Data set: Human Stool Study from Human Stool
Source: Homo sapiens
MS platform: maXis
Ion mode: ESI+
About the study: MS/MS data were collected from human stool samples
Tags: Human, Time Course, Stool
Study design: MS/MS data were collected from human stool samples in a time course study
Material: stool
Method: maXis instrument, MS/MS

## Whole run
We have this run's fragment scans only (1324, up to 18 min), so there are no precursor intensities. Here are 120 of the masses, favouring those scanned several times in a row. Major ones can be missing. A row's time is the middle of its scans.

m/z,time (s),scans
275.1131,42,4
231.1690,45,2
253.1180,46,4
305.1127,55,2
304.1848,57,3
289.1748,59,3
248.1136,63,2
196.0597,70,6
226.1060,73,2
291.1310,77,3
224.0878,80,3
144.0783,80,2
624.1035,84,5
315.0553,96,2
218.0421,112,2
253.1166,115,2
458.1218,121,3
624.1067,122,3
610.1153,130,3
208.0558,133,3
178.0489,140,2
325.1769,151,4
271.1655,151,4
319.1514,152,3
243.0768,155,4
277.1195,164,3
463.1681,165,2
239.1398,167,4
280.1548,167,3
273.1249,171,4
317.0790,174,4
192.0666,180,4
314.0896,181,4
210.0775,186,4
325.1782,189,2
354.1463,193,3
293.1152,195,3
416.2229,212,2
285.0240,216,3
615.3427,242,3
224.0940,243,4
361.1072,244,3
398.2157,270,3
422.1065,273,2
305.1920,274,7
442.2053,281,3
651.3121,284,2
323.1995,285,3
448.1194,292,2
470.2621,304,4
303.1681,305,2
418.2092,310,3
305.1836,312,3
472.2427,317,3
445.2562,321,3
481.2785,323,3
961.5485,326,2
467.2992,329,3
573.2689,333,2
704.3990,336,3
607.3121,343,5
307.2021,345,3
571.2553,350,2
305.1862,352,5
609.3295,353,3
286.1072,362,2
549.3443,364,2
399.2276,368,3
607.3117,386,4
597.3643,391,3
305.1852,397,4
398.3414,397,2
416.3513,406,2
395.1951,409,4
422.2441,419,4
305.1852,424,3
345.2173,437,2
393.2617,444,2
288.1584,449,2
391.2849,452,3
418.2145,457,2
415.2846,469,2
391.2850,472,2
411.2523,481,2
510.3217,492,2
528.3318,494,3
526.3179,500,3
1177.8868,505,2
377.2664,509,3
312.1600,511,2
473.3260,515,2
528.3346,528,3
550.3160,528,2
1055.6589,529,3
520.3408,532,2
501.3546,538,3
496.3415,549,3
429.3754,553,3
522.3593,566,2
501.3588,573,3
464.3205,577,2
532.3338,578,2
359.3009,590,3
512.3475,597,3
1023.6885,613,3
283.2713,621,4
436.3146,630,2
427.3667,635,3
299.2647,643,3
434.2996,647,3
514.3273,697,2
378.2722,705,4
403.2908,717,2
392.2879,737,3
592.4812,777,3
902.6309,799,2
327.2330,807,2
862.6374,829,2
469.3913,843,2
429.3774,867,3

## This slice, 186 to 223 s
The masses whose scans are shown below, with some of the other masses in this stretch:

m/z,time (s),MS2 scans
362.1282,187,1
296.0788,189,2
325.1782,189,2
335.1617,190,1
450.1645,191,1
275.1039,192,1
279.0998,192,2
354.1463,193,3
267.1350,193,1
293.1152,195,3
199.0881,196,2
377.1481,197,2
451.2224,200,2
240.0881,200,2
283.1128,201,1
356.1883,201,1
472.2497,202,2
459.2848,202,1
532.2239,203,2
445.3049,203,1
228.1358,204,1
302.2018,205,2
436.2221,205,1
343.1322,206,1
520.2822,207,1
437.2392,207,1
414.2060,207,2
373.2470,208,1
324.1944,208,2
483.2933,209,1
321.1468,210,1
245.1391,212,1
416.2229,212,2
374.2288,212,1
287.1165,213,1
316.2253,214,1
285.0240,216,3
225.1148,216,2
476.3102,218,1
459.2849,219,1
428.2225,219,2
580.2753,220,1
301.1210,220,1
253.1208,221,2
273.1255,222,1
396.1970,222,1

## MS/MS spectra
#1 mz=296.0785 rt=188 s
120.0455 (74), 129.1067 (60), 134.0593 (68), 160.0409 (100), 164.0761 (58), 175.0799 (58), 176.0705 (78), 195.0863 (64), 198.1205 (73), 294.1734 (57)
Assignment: Best ion formula, uncertain: C13H14NO7+. Another ion of the same compound would help confirm this. Some main peaks are unassigned, so the spectrum may be mixed.

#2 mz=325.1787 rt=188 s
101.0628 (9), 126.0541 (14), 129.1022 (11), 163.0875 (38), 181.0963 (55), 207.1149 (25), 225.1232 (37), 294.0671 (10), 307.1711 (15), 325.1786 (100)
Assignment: No confident match or formula.

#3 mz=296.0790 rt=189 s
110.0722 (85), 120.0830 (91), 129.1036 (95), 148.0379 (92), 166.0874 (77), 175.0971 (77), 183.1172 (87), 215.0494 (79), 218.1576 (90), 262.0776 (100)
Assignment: Best ion formula, uncertain: C13H14NO7+. Another ion of the same compound would help confirm this. Some main peaks are unassigned, so the spectrum may be mixed.

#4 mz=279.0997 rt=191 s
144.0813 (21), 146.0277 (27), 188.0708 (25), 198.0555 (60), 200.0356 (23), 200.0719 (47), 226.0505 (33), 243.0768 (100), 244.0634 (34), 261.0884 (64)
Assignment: Likely metal adduct ion. Confidence 0.65.

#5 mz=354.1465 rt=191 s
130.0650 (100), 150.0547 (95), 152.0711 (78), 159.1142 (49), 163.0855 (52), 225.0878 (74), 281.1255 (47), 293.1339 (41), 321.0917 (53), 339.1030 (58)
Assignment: Ion C19H20N3O4+, likely [M+H]+ of C19H19N3O4; structure open. A better scan would help confirm this. Confidence 0.74.
Fragment ions: 130.0650 = C9H8N+; 150.0547 = C8H8NO2+; 152.0711 = C8H10NO2+; 163.0855 = C9H11N2O+ loss of C10H9NO3; 225.0878 = C10H13N2O4+ loss of C9H7N; 281.1255 = C17H17N2O2+ loss of C2H3NO2
Chance of each structure for C19H19N3O4 [M+H]+: Cc1ncc(CO)c(C2NC(C(=O)O)Cc3c2[nH]c2ccccc32)c1O (0.33); Cc1ncc(CO)c(C=NC(Cc2c[nH]c3ccccc23)C(=O)O)c1O (0.07); other (0.60)

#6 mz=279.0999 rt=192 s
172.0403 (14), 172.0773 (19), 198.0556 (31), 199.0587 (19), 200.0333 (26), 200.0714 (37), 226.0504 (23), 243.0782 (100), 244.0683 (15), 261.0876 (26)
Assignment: Likely metal adduct ion. Confidence 0.65.

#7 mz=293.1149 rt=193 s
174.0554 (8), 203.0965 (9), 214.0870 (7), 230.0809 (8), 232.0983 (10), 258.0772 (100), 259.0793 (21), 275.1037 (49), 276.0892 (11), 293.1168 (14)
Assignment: Composition C14H17N2O5+; not identified further. Confidence 1.00.
Fragment ions: 174.0554 = C10H8NO2+ loss of C4H9NO3; 214.0870 = C13H12NO2+ loss of CH5NO3; 230.0809 = C13H12NO3+ loss of CH5NO2; 232.0983 = C13H14NO3+ loss of CH3NO2; 258.0772 = C14H12NO4+ loss of H2O + NH3; 275.1037 = C14H15N2O4+ loss of H2O

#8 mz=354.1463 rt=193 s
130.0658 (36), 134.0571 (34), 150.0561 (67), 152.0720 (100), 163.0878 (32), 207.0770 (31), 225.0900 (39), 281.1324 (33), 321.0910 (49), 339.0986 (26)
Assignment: Likely metal adduct ion. Confidence 0.52.

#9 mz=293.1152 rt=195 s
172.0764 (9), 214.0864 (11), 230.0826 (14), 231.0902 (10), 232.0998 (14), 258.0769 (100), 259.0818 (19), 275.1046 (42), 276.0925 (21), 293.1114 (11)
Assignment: Composition C14H17N2O5+; not identified further. Confidence 1.00.
Fragment ions: 172.0764 = C11H10NO+ loss of C3H7NO4; 214.0864 = C13H12NO2+ loss of CH5NO3; 230.0826 = C13H12NO3+ loss of CH5NO2; 258.0769 = C14H12NO4+ loss of H2O + NH3; 275.1046 = C14H15N2O4+ loss of H2O; 293.1114 = precursor

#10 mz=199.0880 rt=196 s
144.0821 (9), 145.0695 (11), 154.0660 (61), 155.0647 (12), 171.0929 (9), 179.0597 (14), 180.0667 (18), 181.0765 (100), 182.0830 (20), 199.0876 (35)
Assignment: Best ion formula, uncertain: C12H11N2O+. Confidence 0.59.
Fragment ions: 154.0660 = C11H8N+ loss of CH3NO; 181.0765 = C12H9N2+ loss of H2O; 199.0876 = precursor

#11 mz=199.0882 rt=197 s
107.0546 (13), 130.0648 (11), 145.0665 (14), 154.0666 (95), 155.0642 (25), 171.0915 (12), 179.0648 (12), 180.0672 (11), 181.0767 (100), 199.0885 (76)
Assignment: Losses from the precursor: H2O to 181.0767, CO to 171.0915, CH3NO to 154.0666. Fragments with one fitting formula: 130.0648 C9H8N+.

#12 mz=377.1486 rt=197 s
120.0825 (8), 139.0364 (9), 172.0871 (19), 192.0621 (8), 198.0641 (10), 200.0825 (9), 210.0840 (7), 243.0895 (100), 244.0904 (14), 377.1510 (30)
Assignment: [M+H]+ of C17H20N4O6; best candidate, uncertain: Riboflavin, Cc1cc2nc3c(=O)[nH]c(=O)nc-3n(CC(O)C(O)C(O)CO)c2cc1C. Confidence 0.67. Likely class: Pteridines and derivatives. A better scan would help confirm this.
Fragment ions: 172.0871 = C10H10N3+; 192.0621 = C5H10N3O5+ loss of C12H11NO; 198.0641 = C11H8N3O+ loss of C6H13NO5; 200.0825 = C11H10N3O+ loss of C6H11NO5
Chance of each structure for C17H20N4O6 [M+H]+: Riboflavin, Cc1cc2nc3c(=O)[nH]c(=O)nc-3n(CC(O)C(O)C(O)CO)c2cc1C (0.67); Cc1cc2nc(-c3nnco3)c(=O)n(CC(O)C(O)C(O)CO)c2cc1C (0.06); Cc1cc2nc3[nH]c(=O)n(CC(O)C(O)C(O)CO)c(=O)c3nc2cc1C (0.03); Cc1cccc2c1nc1c(=O)n(C)c(=O)nc-1n2CC(O)C(O)C(O)CO (0.03); other (0.21)

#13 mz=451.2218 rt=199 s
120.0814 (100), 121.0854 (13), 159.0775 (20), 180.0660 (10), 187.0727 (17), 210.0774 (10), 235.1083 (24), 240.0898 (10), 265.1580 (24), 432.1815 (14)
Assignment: Formula candidates: C26H31N2O5+ 0.17. Fragments with one fitting formula: 120.0814 C8H10N+. Possible markers: 120.0814 (phenylalanine immonium).

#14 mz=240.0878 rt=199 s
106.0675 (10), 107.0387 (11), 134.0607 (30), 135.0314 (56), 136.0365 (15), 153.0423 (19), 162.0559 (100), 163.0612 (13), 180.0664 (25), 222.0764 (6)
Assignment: Ion C11H14NO5+, likely [M+H]+ of C11H13NO5; structure open. Confidence 0.96. Likely class: Carboxylic acids and derivatives.
Fragment ions: 134.0607 = C8H8NO+ loss of C3H6O4; 162.0559 = C9H8NO2+ loss of C2H6O3; 180.0664 = C9H10NO3+ loss of C2H4O2; 222.0764 = C11H12NO4+ loss of H2O

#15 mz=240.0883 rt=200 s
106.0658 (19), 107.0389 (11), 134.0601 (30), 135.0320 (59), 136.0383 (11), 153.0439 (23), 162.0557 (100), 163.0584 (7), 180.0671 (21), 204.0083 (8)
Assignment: Ion C11H14NO5+, likely [M+H]+ of C11H13NO5; structure open. Confidence 0.96. Likely class: Carboxylic acids and derivatives.
Fragment ions: 106.0658 = C7H8N+ loss of C4H6O5; 134.0601 = C8H8NO+ loss of C3H6O4; 136.0383 = C7H6NO2+ loss of C4H8O3; 162.0557 = C9H8NO2+ loss of C2H6O3

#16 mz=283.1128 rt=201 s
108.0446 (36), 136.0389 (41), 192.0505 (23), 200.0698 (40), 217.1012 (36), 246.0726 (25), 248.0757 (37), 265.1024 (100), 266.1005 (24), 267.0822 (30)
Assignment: Losses from the precursor: H2O to 265.1024, H2O + NH3 to 248.0757, C3H9NO2 to 192.0505.

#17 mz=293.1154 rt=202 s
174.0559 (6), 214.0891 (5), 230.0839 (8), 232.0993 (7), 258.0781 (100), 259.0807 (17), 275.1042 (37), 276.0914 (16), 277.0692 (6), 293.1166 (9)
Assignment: Best ion formula, uncertain: C14H17N2O5+. A better scan would help confirm this.

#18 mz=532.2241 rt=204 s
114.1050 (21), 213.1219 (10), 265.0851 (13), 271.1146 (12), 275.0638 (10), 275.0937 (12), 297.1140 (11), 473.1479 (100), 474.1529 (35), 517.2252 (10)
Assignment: Losses from the precursor: C3H9N to 473.1479.

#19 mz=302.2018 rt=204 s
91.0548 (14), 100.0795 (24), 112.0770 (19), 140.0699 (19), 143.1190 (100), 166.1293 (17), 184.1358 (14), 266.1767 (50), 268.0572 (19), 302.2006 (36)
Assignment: Fragments with one fitting formula: 143.1190 C7H15N2O+, 91.0548 C7H7+.

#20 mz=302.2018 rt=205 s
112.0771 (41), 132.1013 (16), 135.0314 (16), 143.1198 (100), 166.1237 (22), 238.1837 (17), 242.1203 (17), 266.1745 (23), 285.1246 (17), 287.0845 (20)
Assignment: Losses from the precursor: CH2O2 + H2O to 238.1837. Fragments with one fitting formula: 166.1237 C10H16NO+.

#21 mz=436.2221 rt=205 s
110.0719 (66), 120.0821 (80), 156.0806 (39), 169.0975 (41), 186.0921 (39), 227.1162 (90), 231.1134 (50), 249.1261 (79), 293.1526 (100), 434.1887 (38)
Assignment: Fragments with one fitting formula: 156.0806 C11H10N+.

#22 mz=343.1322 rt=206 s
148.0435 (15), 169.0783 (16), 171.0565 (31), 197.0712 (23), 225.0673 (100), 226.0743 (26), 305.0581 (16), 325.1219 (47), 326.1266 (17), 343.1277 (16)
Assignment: Formula candidates: C15H23N2O5S+ 0.48. Losses from the precursor: H2O to 325.1219.

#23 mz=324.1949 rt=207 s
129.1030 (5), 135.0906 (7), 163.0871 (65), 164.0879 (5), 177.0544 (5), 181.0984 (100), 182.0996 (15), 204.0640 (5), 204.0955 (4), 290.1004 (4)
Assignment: Best ion formula, uncertain: C21H26NO2+. A better scan would help confirm this. Some main peaks are unassigned, so the spectrum may be mixed.

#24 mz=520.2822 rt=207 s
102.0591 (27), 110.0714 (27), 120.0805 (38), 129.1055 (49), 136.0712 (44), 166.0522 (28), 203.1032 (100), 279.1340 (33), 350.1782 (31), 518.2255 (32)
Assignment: Best ion formula, uncertain: C25H38N5O7+. A better scan would help confirm this. Confidence 0.66.
Fragment ions: 110.0714 = C5H8N3+; 120.0805 = C8H10N+; 136.0712 = C3H10N3O3+; 203.1032 = C8H15N2O4+; 279.1340 = C14H19N2O4+

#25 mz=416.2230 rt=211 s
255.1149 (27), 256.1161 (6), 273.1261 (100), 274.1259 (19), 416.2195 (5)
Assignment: Formula candidates: C19H34N3O5S+ 0.24.

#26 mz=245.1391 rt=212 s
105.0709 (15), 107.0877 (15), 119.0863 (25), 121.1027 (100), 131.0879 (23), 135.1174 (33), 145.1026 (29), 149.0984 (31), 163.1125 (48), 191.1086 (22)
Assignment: Fragments with one fitting formula: 135.1174 C10H15+.

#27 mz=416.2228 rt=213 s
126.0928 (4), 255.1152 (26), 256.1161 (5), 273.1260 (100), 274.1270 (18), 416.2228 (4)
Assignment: Best ion formula, uncertain: C22H30N3O5+. Confidence 0.62.
Fragment ions: 255.1152 = C20H15+; 273.1260 = C20H17O+

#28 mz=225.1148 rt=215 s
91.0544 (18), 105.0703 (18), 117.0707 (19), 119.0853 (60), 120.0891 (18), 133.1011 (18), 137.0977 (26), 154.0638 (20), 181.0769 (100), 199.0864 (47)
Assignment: Fragments with one fitting formula: 133.1011 C10H13+, 119.0853 C9H11+, 105.0703 C8H9+, 91.0544 C7H7+. Possible markers: 91.0544 (benzyl or tropylium).

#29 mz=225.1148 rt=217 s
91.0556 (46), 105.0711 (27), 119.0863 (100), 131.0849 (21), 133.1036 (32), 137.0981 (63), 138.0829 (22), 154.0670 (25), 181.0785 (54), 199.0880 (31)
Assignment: Not annotated.

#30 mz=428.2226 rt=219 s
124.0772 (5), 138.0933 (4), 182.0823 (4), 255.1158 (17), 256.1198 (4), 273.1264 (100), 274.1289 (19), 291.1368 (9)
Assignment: Composition C23H30N3O5+; not identified further. Confidence 0.97.
Fragment ions: 182.0823 = C9H12NO3+; 255.1158 = C20H15+; 273.1264 = C20H17O+; 291.1368 = C20H19O2+ loss of C3H11N3O3

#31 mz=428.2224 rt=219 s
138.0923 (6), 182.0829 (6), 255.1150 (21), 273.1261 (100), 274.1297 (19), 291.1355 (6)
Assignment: Composition C23H30N3O5+; not identified further. A better scan would help confirm this. Confidence 0.93.
Fragment ions: 138.0923 = C8H12NO+; 255.1150 = C20H15+; 273.1261 = C20H17O+

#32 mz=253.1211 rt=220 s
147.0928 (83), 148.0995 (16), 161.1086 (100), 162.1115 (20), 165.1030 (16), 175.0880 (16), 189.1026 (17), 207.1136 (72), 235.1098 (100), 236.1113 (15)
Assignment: Composition C12H17N2O4+; not identified further.

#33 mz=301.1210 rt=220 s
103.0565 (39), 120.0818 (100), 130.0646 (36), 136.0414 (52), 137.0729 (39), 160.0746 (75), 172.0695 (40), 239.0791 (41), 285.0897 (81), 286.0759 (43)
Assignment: Best ion formula, uncertain: C16H17N2O4+. A better scan would help confirm this.

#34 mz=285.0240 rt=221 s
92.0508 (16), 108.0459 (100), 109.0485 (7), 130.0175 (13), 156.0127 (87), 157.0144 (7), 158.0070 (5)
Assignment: Likely Sulfachloropyridazine, Nc1ccc(S(=O)(=O)Nc2ccc(Cl)nn2)cc1 (C10H9ClN4O2S, [M+H]+).

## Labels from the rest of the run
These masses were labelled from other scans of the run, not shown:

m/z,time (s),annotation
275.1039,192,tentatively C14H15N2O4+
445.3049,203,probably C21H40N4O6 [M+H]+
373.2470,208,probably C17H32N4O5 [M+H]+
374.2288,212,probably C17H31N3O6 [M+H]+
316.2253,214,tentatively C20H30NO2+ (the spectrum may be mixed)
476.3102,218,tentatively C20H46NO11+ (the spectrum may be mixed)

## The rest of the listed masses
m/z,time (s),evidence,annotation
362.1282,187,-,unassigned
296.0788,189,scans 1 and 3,tentatively C13H14NO7+ (the spectrum may be mixed)
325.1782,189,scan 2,unassigned
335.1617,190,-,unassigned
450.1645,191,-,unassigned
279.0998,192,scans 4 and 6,probably a metal adduct ion
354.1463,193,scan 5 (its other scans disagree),probably C19H19N3O4 [M+H]+
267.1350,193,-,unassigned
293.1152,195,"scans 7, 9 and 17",C14H17N2O5+
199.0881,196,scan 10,tentatively C12H11N2O+
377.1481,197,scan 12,"tentatively Riboflavin, C17H20N4O6 [M+H]+"
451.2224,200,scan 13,unassigned
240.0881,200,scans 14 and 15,probably C11H13NO5 [M+H]+
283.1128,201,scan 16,unassigned
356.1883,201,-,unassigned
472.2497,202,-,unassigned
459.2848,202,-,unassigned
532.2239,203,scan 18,unassigned
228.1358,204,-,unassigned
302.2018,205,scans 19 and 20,unassigned
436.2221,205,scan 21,unassigned
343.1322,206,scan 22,unassigned
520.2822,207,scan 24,tentatively C25H38N5O7+
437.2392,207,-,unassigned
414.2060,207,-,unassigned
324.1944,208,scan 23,tentatively C21H26NO2+ (the spectrum may be mixed)
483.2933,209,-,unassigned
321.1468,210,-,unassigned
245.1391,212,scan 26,unassigned
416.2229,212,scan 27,tentatively C22H30N3O5+
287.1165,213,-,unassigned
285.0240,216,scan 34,"likely Sulfachloropyridazine, C10H9ClN4O2S [M+H]+, often an added standard"
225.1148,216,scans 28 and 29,unassigned
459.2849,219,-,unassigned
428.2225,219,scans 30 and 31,C23H30N3O5+
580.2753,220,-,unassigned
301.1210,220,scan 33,tentatively C16H17N2O4+
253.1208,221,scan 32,probably C12H17N2O4+
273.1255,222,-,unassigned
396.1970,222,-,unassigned